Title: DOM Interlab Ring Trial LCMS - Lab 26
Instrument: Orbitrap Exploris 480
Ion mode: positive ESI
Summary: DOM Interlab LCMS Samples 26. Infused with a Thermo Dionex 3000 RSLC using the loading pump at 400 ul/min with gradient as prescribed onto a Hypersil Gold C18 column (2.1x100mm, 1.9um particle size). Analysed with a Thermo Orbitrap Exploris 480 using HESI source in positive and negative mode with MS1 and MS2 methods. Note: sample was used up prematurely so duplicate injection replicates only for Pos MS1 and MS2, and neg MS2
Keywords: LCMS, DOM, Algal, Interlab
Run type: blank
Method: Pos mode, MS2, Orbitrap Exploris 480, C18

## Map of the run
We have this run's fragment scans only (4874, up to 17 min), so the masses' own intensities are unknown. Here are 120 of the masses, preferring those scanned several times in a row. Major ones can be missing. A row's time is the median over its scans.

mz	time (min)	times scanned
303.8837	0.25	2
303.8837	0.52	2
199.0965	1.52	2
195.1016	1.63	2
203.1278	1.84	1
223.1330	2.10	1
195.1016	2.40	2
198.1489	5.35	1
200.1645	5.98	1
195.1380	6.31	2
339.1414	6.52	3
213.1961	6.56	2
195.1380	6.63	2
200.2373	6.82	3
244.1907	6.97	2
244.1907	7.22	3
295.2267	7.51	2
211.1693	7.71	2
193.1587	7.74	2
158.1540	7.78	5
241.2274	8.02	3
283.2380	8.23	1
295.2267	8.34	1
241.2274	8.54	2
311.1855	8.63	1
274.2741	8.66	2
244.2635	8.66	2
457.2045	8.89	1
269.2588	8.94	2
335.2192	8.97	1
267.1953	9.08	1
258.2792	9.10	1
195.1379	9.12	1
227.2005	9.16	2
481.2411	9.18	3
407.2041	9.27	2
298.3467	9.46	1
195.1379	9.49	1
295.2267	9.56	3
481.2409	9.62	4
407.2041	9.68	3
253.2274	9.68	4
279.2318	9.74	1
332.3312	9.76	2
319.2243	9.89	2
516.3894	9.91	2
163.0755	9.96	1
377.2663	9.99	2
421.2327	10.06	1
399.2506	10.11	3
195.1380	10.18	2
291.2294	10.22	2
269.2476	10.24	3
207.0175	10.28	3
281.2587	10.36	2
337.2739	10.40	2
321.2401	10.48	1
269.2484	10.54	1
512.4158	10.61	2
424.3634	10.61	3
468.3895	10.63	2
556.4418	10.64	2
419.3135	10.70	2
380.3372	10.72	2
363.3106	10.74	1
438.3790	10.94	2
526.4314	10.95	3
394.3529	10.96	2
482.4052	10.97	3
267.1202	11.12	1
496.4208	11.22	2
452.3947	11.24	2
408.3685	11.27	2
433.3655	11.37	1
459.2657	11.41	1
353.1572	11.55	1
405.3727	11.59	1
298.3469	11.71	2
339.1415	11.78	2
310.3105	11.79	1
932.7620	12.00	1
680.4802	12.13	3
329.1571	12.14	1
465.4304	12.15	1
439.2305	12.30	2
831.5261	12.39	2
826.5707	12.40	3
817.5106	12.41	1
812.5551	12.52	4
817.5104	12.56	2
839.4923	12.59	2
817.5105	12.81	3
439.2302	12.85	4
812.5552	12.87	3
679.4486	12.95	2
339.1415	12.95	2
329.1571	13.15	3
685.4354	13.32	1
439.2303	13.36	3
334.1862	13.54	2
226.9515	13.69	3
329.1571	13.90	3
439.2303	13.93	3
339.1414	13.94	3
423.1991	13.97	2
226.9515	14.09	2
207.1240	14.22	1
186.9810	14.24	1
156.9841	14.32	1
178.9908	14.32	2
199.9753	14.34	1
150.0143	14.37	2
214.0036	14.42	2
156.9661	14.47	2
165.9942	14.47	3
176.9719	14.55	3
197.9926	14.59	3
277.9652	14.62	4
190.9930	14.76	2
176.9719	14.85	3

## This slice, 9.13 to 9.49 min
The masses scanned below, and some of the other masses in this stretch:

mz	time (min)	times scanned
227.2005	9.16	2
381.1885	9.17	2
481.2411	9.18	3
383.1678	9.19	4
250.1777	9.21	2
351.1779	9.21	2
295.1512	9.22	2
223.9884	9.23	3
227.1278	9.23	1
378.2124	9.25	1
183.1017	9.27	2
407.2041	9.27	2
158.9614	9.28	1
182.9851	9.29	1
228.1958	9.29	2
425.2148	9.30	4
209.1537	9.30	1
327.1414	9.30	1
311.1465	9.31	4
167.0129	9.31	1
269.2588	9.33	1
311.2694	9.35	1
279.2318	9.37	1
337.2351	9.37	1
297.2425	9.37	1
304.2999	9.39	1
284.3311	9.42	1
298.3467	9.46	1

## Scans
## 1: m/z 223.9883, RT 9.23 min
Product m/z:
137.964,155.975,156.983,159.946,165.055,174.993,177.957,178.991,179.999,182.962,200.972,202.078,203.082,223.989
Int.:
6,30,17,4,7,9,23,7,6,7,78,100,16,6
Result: Likely metal adduct ion.

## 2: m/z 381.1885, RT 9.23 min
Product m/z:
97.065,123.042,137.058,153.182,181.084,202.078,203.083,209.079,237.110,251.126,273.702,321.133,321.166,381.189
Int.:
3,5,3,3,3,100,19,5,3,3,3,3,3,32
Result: Ion C18H30NaO7+, likely [M+Na]+ of C18H30O7; structure open.

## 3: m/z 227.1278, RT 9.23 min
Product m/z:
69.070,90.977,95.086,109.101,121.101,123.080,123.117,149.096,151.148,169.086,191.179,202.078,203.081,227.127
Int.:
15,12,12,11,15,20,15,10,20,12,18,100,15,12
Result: Ion C12H19O4+, likely [M+H]+ of C12H18O4; structure open.

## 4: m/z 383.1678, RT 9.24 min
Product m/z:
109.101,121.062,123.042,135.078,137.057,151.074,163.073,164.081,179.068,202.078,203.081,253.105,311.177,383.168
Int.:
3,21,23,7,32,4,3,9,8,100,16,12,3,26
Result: Ranked ion formulas (unconfirmed): C17H28NaO8+, score 0.23. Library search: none.

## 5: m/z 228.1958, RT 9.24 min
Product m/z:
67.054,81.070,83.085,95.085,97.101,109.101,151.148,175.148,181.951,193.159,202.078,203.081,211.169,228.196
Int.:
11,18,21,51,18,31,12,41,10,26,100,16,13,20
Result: Ion formula C13H26NO2+; adduct and structure open.
Peak assignments:
  67.054 C5H7+
  81.070 C6H9+
  83.085 C6H11+
  95.085 C7H11+
  97.101 C7H13+
  109.101 C8H13+
  151.148 C11H19+ (C2H7NO2 lost)
  175.148 C13H19+ (2 H2O + NH3 lost)
  193.159 C13H21O+ (H2O + NH3 lost)
  211.169 C13H23O2+ (NH3 lost)
  228.196 precursor

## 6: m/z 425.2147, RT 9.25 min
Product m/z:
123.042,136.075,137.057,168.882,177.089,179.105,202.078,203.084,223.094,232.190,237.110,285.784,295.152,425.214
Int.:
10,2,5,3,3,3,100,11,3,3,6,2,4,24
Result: Ranked ion formulas (unconfirmed): C20H34NaO8+, score 0.51. The first would be C20H34O8 as [M+Na]+. Under C20H34NaO8+: assigned product ions: 237.110 C11H18NaO4+, 137.057 C6H10NaO2+, 123.042 C5H8NaO2+. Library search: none.

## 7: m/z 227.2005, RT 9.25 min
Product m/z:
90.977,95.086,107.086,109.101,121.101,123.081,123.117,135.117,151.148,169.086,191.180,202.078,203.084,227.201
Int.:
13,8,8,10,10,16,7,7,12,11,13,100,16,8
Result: Ion C14H27O2+, likely [M+H]+ of C14H26O2; structure open. Much of the strong signal is not assigned to this ion.

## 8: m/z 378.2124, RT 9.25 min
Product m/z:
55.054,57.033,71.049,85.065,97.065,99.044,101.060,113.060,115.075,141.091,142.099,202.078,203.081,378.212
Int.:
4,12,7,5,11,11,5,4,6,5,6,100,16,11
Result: Tentative composition C17H32NO8+.
Peak assignments:
  55.054 C4H7+
  57.033 C3H5O+
  71.049 C4H7O+
  85.065 C5H9O+
  97.065 C6H9O+
  99.044 C5H7O2+
  101.060 C5H9O2+
  113.060 C6H9O2+
  115.075 C6H11O2+
  141.091 C8H13O2+
  378.212 precursor
Ranked candidates for C17H28O8 [M+NH4]+:
  C(OCC(COCC1CO1)(COCC1CO1)COCC1CO1)C1CO1 (19%)
  other (81%)

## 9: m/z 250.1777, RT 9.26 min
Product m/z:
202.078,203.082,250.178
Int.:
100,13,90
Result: Ion formula C13H25NNaO2+; adduct and structure open. This ion alone may not settle the call. Much of the strong signal is not assigned to this ion.

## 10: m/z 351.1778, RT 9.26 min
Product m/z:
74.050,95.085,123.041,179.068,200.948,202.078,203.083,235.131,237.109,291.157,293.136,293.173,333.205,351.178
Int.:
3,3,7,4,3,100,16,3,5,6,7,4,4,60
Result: Ion formula C17H28NaO6+; adduct and structure open. This ion alone may not settle the call.

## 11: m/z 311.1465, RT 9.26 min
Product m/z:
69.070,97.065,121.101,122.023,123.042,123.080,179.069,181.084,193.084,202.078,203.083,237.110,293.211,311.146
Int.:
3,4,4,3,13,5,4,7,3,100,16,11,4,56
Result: Tentative composition C14H24NaO6+. The call may need more than this one scan.

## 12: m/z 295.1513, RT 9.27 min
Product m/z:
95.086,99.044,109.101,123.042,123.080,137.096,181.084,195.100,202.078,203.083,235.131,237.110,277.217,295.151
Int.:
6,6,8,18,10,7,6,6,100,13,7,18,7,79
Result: Probably not a sample metabolite as such: magnesium adduct ion, MgC16H24O2Na+.

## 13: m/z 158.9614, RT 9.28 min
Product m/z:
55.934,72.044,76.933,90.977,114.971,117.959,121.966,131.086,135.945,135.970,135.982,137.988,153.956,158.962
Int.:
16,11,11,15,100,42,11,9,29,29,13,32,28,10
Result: Likely salt cluster ion.

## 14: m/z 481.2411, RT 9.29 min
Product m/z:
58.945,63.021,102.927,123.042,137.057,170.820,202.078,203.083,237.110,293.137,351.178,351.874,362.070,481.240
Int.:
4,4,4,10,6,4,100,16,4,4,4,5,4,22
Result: Ranked ion formulas (unconfirmed): C23H38NaO9+, score 0.59. The first would be C23H38O9 as [M+Na]+. Under C23H38NaO9+: assigned product ions: 293.137 C16H21O5+, 237.110 C11H18NaO4+, 137.057 C6H10NaO2+, 123.042 C5H8NaO2+. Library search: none.

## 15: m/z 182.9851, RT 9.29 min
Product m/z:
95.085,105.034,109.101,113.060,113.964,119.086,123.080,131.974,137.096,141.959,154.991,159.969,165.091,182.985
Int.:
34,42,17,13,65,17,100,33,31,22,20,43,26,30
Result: Mass differences fit CO to 154.991. No confident formula. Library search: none.

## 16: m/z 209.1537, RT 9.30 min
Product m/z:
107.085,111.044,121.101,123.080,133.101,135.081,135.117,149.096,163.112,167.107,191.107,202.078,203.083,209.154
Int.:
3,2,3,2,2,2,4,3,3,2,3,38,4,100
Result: Ion C13H21O2+, likely [M+H]+ of C13H20O2; structure open.

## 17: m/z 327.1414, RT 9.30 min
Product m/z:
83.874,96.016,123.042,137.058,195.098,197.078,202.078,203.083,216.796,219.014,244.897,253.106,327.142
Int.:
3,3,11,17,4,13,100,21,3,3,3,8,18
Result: Tentative composition C14H24NaO7+. The call may need more than this one scan. Much of the strong signal is not assigned to this ion.

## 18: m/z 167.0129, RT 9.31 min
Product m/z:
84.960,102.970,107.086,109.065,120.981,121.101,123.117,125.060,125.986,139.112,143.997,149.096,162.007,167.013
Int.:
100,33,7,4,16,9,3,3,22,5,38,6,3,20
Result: Likely inorganic or metal-containing ion.

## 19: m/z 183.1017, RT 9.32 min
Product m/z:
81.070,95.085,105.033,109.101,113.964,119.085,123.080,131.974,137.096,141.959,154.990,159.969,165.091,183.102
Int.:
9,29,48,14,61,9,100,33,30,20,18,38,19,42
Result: Ion C10H15O3+, likely [M+H]+ of C10H14O3; structure open. This scan alone may not settle the call.
Peak assignments:
  81.070 C6H9+
  95.085 C7H11+ (C3H4O3 lost)
  105.033 C7H5O+
  109.101 C8H13+ (C2H2O3 lost)
  119.085 C9H11+ (CH2O2 + H2O lost)
  123.080 C8H11O+ (C2H4O2 lost)
  137.096 C9H13O+ (CH2O2 lost)
  165.091 C10H13O2+ (H2O lost)
  183.102 precursor

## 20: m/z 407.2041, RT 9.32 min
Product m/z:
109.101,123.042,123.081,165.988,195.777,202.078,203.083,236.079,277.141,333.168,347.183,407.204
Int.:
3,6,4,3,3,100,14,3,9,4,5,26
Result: Ranked ion formulas (unconfirmed): C20H32NaO7+, score 0.53. The first would be C20H32O7 as [M+Na]+. Under C20H32NaO7+: peaks explained: 347.183 C18H28NaO5+, 333.168 C17H26NaO5+, 277.141 C14H22NaO4+, 123.042 C5H8NaO2+. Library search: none.

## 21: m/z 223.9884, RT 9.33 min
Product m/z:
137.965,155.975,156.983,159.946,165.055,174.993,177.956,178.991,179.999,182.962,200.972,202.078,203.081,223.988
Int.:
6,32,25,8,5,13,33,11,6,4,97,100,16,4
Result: Likely metal adduct ion.

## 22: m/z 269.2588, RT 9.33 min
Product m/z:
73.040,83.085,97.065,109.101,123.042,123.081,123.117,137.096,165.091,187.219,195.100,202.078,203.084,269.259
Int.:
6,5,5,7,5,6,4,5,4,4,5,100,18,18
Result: Fragments with one fitting formula: 109.101 C8H13+, 83.085 C6H11+, 73.040 C2H5N2O+. No confident formula. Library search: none.

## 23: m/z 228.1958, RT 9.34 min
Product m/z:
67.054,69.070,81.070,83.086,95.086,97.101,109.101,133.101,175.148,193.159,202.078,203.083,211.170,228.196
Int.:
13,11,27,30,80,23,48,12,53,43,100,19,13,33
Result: Ion formula C13H26NO2+; adduct and structure open.
Peak assignments:
  67.054 C5H7+
  69.070 C5H9+
  81.070 C6H9+
  83.086 C6H11+
  95.086 C7H11+
  97.101 C7H13+
  109.101 C8H13+
  133.101 C10H13+
  175.148 C13H19+ (2 H2O + NH3 lost)
  193.159 C13H21O+ (H2O + NH3 lost)
  211.170 C13H23O2+ (NH3 lost)
  228.196 precursor

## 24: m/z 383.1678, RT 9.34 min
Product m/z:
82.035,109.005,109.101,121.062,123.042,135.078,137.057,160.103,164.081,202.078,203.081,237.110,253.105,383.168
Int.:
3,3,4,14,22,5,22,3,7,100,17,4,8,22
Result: Ranked ion formulas (unconfirmed): C17H28NaO8+, score 0.56. The first would be C17H28O8 as [M+Na]+. Under C17H28NaO8+: peaks explained: 253.105 C11H18NaO5+, 137.057 C6H10NaO2+, 135.078 C7H12NaO+, 123.042 C5H8NaO2+, 121.062 C6H10NaO+. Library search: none.

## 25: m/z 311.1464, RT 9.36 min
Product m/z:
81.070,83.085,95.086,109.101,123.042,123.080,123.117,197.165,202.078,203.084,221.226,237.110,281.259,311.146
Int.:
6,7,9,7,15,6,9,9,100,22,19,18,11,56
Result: Tentative composition C14H24NaO6+. The call may need more than this one scan.

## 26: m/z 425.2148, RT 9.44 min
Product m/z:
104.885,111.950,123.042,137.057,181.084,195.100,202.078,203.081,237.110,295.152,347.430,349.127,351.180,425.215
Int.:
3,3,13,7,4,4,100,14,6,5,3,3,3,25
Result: Tentative composition C20H34NaO8+. The call may need more than this one scan.
Peak assignments:
  123.042 C5H8NaO2+
  137.057 C6H10NaO2+
  181.084 C8H14NaO3+
  195.100 C9H16NaO3+
  237.110 C11H18NaO4+
  295.152 C14H24NaO5+
  425.215 precursor

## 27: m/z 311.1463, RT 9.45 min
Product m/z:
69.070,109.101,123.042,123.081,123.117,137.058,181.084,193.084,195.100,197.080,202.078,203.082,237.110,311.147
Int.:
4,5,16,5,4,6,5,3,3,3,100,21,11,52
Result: Tentative composition C14H24NaO6+. The call may need more than this one scan.

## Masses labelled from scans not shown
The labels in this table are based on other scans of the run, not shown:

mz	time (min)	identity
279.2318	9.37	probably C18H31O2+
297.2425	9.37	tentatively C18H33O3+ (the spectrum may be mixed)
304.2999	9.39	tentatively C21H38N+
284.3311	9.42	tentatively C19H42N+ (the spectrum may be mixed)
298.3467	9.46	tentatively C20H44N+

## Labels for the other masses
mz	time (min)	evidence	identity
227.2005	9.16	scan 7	probably C14H26O2 [M+H]+ (the spectrum may be mixed)
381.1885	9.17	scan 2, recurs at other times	probably C18H30O7 [M+Na]+ (perhaps background, or a peak's tail)
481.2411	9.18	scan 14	unknown
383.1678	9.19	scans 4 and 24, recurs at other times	unknown (perhaps background, or a peak's tail)
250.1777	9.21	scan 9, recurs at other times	probably C13H25NNaO2+ (the spectrum may be mixed) (perhaps background, or a peak's tail)
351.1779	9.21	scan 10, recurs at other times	probably C17H28NaO6+ (perhaps background, or a peak's tail)
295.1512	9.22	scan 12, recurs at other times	probably a magnesium adduct ion (perhaps background, or a peak's tail)
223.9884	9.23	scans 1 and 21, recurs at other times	probably a metal adduct ion (perhaps background, or a peak's tail)
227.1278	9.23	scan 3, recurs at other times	probably C12H18O4 [M+H]+ (perhaps background, or a peak's tail)
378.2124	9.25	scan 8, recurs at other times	tentatively C17H32NO8+ (perhaps background, or a peak's tail)
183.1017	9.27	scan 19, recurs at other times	probably C10H14O3 [M+H]+ (perhaps background, or a peak's tail)
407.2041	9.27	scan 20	unknown
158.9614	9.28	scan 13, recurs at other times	probably a salt cluster ion (perhaps background, or a peak's tail)
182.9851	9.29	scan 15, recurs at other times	unknown (perhaps background, or a peak's tail)
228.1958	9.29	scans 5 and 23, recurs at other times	C13H26NO2+ (perhaps background, or a peak's tail)
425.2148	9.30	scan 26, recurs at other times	tentatively C20H34NaO8+ (perhaps background, or a peak's tail)
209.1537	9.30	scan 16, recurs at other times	probably C13H20O2 [M+H]+ (perhaps background, or a peak's tail)
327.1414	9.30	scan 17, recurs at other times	tentatively C14H24NaO7+ (the spectrum may be mixed) (perhaps background, or a peak's tail)
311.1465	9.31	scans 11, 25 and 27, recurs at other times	tentatively C14H24NaO6+ (perhaps background, or a peak's tail)
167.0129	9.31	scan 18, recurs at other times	probably an inorganic or metal-containing ion (perhaps background, or a peak's tail)
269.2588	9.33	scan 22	unknown
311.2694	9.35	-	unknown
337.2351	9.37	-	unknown